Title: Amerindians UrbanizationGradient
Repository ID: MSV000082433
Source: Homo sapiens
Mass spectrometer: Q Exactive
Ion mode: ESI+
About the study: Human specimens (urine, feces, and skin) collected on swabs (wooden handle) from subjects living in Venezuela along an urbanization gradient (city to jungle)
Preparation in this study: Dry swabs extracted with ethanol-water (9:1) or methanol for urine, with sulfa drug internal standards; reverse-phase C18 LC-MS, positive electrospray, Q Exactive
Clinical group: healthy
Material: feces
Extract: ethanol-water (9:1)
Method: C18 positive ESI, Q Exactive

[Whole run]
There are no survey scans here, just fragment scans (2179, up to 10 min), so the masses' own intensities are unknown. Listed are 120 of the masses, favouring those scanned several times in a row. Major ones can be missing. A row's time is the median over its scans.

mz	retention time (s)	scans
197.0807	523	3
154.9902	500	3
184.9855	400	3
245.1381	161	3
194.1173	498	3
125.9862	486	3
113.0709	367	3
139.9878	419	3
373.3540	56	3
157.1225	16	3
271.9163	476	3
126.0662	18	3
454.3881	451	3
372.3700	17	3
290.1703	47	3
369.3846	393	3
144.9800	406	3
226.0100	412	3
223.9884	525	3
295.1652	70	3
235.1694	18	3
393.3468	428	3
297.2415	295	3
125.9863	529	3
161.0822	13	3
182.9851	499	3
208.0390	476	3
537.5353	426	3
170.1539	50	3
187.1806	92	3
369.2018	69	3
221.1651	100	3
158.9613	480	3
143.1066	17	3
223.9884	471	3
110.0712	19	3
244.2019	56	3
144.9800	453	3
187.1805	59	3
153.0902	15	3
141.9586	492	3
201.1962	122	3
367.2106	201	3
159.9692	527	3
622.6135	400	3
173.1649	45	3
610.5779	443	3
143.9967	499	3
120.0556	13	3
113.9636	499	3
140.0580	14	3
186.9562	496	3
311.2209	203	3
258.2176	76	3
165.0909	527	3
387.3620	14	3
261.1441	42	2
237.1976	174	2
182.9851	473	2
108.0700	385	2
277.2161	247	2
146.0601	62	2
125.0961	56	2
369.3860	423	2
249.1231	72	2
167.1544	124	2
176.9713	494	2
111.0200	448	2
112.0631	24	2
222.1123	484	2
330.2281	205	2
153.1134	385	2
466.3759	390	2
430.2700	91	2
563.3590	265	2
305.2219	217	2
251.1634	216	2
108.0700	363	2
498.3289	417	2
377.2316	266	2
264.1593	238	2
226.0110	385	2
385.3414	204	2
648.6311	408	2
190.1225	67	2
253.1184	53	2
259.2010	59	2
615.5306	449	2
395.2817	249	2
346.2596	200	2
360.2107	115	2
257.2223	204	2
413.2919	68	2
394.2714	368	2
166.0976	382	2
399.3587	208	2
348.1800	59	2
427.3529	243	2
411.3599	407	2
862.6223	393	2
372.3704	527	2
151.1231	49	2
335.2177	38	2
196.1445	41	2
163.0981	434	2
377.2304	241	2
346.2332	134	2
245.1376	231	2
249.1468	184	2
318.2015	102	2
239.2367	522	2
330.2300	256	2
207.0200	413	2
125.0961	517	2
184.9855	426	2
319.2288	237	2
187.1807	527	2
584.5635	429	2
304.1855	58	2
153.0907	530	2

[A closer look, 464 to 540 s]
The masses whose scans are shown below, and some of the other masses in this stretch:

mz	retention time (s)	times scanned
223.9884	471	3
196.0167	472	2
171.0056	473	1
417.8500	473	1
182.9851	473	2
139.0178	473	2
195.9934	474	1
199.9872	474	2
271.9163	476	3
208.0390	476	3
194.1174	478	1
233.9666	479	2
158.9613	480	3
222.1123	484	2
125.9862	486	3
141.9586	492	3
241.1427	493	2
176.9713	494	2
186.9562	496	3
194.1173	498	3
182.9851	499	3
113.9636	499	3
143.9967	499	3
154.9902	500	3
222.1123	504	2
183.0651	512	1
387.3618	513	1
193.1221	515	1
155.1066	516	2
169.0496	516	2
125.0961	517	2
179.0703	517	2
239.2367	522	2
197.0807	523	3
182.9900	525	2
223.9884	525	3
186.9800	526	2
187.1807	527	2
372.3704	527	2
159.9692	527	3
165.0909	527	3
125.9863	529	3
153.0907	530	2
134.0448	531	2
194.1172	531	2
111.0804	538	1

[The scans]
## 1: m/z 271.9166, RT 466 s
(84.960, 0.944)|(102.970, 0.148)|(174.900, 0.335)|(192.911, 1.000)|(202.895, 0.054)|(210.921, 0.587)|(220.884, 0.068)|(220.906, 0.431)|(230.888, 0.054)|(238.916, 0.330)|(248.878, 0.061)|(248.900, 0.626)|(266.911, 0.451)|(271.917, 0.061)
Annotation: Reads as inorganic or metal-containing ion.

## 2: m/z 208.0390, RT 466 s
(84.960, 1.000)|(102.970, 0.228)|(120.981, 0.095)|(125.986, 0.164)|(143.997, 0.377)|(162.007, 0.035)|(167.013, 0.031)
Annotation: Probably not a sample metabolite as such: calcium adduct ion, CaC7H10N3O2+.

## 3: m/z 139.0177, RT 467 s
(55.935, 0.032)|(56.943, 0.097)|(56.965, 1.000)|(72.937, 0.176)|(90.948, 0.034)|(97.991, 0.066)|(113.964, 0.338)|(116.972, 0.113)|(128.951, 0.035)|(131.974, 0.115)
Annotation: Reads as inorganic or metal-containing ion.

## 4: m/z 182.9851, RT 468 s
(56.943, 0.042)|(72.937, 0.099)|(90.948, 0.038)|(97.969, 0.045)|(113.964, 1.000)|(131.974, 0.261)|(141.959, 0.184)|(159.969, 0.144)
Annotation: Reads as inorganic or metal-containing ion.

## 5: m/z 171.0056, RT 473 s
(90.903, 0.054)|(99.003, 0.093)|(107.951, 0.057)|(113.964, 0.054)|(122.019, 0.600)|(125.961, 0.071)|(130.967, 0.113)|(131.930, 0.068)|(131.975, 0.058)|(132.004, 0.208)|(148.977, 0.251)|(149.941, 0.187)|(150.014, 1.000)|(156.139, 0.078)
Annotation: Reads as inorganic or metal-containing ion. This scan alone may not settle the call.

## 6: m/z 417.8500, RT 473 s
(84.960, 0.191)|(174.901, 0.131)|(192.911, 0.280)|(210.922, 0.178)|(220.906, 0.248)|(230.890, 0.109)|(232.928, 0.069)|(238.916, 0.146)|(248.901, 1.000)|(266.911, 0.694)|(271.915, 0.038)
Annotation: Reads as inorganic or metal-containing ion.

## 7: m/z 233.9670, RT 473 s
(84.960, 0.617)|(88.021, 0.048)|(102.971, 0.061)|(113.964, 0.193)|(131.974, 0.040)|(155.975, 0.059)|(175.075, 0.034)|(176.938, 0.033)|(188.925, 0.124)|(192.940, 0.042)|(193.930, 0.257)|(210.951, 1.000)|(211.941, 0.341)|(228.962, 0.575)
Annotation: Reads as inorganic or metal-containing ion.

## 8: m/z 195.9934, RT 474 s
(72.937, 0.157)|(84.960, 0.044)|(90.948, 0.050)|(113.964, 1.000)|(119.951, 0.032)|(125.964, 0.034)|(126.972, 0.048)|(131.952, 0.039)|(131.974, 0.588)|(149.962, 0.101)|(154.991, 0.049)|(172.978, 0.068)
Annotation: Reads as inorganic or metal-containing ion.

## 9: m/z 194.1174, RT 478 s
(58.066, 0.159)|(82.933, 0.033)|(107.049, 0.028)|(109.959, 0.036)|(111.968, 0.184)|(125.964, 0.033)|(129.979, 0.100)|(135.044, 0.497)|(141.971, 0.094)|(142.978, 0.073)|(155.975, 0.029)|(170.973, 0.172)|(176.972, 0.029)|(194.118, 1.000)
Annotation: Ion formula C11H16NO2+; adduct and structure open.
Candidates, with the chance of each:
- 4-[2-(methylamino)propyl]benzoic acid, CNC(C)Cc1ccc(C(=O)O)cc1 as [M+H]+, p=0.06
- 3,4-Methylenedioxy-N-methylamphetamine (MDMA), CNC(C)Cc1ccc2c(c1)OCO2 as [M+H]+, p=0.06
- (4-carboxyphenyl)methyl-trimethylazanium, C[N+](C)(C)Cc1ccc(C(=O)O)cc1 as [M]+, p=0.05
- none of these, p=0.83
Fragment ions:
- m/z 58.066 C3H8N+ (loss of C8H8O2)
- m/z 107.049 C7H7O+ (loss of C4H9NO)
- m/z 135.044 C8H7O2+ (loss of C3H9N)
- m/z 194.118 precursor

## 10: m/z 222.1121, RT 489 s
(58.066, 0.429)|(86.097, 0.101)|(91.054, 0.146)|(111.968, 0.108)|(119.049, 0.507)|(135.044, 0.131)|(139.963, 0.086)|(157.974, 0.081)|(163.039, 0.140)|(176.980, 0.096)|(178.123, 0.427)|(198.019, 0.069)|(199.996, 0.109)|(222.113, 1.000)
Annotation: Ion formula C12H16NO3+; adduct and structure open.
Candidates for C12H16NO3 [M]+, with the chance of each:
- C[N+](C)(C)CC(=O)c1ccc(C(=O)O)cc1 (in silico), p=0.10
- C[N+](C)(C)C(C(=O)O)C(=O)c1ccccc1 (in silico), p=0.10
- none of these, p=0.80
Fragment ions:
- m/z 58.066 C3H8N+ (loss of C9H8O3)
- m/z 86.097 C5H12N+ (loss of C7H4O3)
- m/z 91.054 C7H7+ (loss of C5H9NO3)
- m/z 119.049 C8H7O+ (loss of C4H9NO2)
- m/z 135.044 C8H7O2+ (loss of C4H9NO)
- m/z 163.039 C9H7O3+ (loss of C3H9N)
- m/z 178.123 C11H16NO+ (loss of CO2)
- m/z 222.113 precursor

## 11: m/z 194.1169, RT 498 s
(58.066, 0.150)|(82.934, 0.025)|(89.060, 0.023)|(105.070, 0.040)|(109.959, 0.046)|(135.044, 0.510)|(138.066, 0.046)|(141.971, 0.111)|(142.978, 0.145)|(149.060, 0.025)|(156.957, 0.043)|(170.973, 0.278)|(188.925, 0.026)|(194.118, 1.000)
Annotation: Ion formula C11H16NO2+; adduct and structure open.
Candidates, with the chance of each:
- 4-[2-(methylamino)propyl]benzoic acid, CNC(C)Cc1ccc(C(=O)O)cc1 as [M+H]+, p=0.06
- 3,4-Methylenedioxy-N-methylamphetamine (MDMA), CNC(C)Cc1ccc2c(c1)OCO2 as [M+H]+, p=0.06
- (4-carboxyphenyl)methyl-trimethylazanium, C[N+](C)(C)Cc1ccc(C(=O)O)cc1 as [M]+, p=0.05
- none of these, p=0.83
Fragment ions:
- m/z 58.066 C3H8N+ (loss of C8H8O2)
- m/z 105.070 C8H9+ (loss of C3H7NO2)
- m/z 135.044 C8H7O2+ (loss of C3H9N)
- m/z 149.060 C9H9O2+ (loss of C2H7N)
- m/z 194.118 precursor

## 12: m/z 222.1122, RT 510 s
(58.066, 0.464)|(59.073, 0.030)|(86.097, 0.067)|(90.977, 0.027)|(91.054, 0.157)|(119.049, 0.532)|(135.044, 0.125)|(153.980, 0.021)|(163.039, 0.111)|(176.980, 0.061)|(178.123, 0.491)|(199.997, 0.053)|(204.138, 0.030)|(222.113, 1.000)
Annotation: Ion formula C12H16NO3+; adduct and structure open.
Candidates for C12H16NO3 [M]+, with the chance of each:
- C[N+](C)(C)CC(=O)c1ccc(C(=O)O)cc1 (in silico), p=0.10
- C[N+](C)(C)C(C(=O)O)C(=O)c1ccccc1 (in silico), p=0.10
- none of these, p=0.80
Fragment ions:
- m/z 58.066 C3H8N+ (loss of C9H8O3)
- m/z 86.097 C5H12N+ (loss of C7H4O3)
- m/z 91.054 C7H7+ (loss of C5H9NO3)
- m/z 119.049 C8H7O+ (loss of C4H9NO2)
- m/z 135.044 C8H7O2+ (loss of C4H9NO)
- m/z 163.039 C9H7O3+ (loss of C3H9N)
- m/z 178.123 C11H16NO+ (loss of CO2)
- m/z 222.113 precursor

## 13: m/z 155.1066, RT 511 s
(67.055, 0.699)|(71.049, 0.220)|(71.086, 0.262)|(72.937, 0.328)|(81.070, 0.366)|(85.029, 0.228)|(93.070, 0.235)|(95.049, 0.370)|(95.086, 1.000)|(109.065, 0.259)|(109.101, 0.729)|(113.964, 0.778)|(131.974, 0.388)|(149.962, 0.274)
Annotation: Ion formula C9H15O2+; adduct and structure open.
Candidates, with the chance of each:
- 5-pentyl-3H-furan-2-one, CCCCCC1=CCC(=O)O1 as [M+H]+, p=0.05
- 4-oxononanoic acid, CCCCCC(=O)CCC(=O)O as [M+H-H2O]+, p=0.05
- none of these, p=0.90
Fragment ions:
- m/z 67.055 C5H7+ (loss of C4H8O2)
- m/z 71.049 C4H7O+ (loss of C5H8O)
- m/z 71.086 C5H11+ (loss of C4H4O2)
- m/z 81.070 C6H9+ (loss of C3H6O2)
- m/z 85.029 C4H5O2+ (loss of C5H10)
- m/z 93.070 C7H9+ (loss of C2H6O2)
- m/z 95.049 C6H7O+ (loss of C3H8O)
- m/z 95.086 C7H11+ (loss of C2H4O2)
- m/z 109.065 C7H9O+ (loss of C2H6O)
- m/z 109.101 C8H13+ (loss of CH2O2)

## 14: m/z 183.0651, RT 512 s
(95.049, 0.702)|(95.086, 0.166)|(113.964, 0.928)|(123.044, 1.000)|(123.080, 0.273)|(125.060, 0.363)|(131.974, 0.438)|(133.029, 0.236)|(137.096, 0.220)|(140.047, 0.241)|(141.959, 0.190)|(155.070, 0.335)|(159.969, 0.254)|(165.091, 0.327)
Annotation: C9H11O4+; most likely C9H10O4 as [M+H]+. No structure assigned.
Candidates for C9H10O4 [M+H]+, with the chance of each:
- Syringaldehyde, COc1cc(C=O)cc(OC)c1O, p=0.39
- none of these, p=0.61
Fragment ions:
- m/z 95.049 C6H7O+ (loss of C3H4O3)
- m/z 95.086 C7H11+ (loss of C2O4)
- m/z 123.044 C7H7O2+ (loss of C2H4O2)
- m/z 125.060 C7H9O2+ (loss of C2H2O2)
- m/z 133.029 C8H5O2+
- m/z 140.047 C7H8O3+•
- m/z 155.070 C8H11O3+ (loss of CO)

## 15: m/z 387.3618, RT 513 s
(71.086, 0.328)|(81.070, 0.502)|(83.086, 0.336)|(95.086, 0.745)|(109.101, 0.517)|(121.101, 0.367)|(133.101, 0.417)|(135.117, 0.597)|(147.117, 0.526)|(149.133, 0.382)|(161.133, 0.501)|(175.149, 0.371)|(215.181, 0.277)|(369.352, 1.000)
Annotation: C27H47O+; most likely C27H46O as [M+H]+. No structure assigned. Class: Steroids and steroid derivatives.
Candidates for C27H46O [M+H]+, with the chance of each:
- Cholestan-3-One, CC(C)CCCC(C)C1CCC2C3CCC4CC(=O)CCC4(C)C3CCC12C, p=0.15
- CC(C)CCCC(C)C1CCC2C3CCC4CC(O)CCC45CC35CCC12C, p=0.05
- none of these, p=0.80
Fragment ions:
- m/z 71.086 C5H11+
- m/z 81.070 C6H9+
- m/z 83.086 C6H11+
- m/z 95.086 C7H11+
- m/z 109.101 C8H13+
- m/z 133.101 C10H13+
- m/z 135.117 C10H15+
- m/z 147.117 C11H15+
- m/z 149.133 C11H17+
- m/z 161.133 C12H17+
- m/z 175.149 C13H19+
- m/z 215.181 C16H23+ (loss of C11H24O)
- m/z 369.352 C27H45+ (loss of H2O)

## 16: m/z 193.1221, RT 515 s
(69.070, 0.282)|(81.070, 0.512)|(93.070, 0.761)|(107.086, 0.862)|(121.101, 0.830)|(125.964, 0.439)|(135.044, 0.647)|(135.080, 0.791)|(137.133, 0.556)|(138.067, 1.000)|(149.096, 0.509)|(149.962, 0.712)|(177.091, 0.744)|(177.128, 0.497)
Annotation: Ion formula C12H17O2+; adduct and structure open.
Fragment ions:
- m/z 69.070 C5H9+ (loss of C7H8O2)
- m/z 81.070 C6H9+ (loss of C6H8O2)
- m/z 93.070 C7H9+ (loss of C5H8O2)
- m/z 107.086 C8H11+ (loss of C4H6O2)
- m/z 135.044 C8H7O2+ (loss of C4H10)
- m/z 135.080 C9H11O+ (loss of C3H6O)
- m/z 137.133 C10H17+ (loss of C2O2)
- m/z 138.067 C8H10O2+•
- m/z 149.096 C10H13O+ (loss of C2H4O)
- m/z 177.091 C11H13O2+ (loss of CH4)

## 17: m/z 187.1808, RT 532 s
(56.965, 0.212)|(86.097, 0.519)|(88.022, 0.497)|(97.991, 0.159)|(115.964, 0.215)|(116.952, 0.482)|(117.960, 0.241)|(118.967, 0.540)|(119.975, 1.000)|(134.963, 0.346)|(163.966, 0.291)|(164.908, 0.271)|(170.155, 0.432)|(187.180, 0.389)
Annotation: Ion formula probably C10H23N2O+. Much of the strong signal is not assigned to this ion.

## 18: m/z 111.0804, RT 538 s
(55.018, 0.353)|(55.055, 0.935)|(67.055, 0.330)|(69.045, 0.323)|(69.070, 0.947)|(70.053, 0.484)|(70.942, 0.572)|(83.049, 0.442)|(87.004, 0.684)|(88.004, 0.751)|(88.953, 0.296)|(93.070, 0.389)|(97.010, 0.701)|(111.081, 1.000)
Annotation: Losses from the precursor: H2O to 93.070, C2H4 to 83.049, C2H2O to 69.070, C4H8 to 55.018. Low-mass fragments fit 93.070 C7H9+, 83.049 C5H7O+, 69.070 C5H9+, 69.045 C3H5N2+, 67.055 C5H7+, 55.055 C4H7+, 55.018 C3H3O+.

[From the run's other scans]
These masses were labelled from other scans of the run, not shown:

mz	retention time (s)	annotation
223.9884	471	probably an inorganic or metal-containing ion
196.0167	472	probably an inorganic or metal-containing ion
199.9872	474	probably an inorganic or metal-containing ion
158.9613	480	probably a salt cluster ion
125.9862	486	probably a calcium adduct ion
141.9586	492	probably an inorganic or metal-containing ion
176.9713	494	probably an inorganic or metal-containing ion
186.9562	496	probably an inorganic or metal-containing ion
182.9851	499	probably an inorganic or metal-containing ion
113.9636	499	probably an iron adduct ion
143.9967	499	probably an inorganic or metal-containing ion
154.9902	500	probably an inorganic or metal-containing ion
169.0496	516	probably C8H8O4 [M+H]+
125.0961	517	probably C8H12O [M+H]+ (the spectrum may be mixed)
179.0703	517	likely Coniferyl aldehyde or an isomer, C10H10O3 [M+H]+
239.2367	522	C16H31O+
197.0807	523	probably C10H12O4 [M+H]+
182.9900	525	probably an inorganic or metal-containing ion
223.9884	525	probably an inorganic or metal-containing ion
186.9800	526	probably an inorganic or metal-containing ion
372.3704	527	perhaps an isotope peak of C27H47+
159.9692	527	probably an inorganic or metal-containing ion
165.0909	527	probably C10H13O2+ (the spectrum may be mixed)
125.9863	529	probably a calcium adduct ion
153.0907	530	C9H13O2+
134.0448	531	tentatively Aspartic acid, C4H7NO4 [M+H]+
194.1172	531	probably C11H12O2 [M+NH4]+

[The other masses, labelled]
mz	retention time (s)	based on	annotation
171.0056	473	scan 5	probably an inorganic or metal-containing ion
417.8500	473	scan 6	probably an inorganic or metal-containing ion
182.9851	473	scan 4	probably an inorganic or metal-containing ion
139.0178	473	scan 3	probably an inorganic or metal-containing ion
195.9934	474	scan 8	probably an inorganic or metal-containing ion
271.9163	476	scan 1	probably an inorganic or metal-containing ion
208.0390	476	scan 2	probably a calcium adduct ion
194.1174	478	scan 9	C11H16NO2+
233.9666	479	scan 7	probably an inorganic or metal-containing ion
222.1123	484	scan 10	C12H16NO3+
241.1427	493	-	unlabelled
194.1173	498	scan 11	C11H16NO2+
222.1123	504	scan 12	C12H16NO3+
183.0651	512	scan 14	probably C9H10O4 [M+H]+
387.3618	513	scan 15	probably C27H46O [M+H]+
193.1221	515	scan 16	C12H17O2+
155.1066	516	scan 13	C9H15O2+
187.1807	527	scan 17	tentatively C10H23N2O+ (the spectrum may be mixed)
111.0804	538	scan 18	unlabelled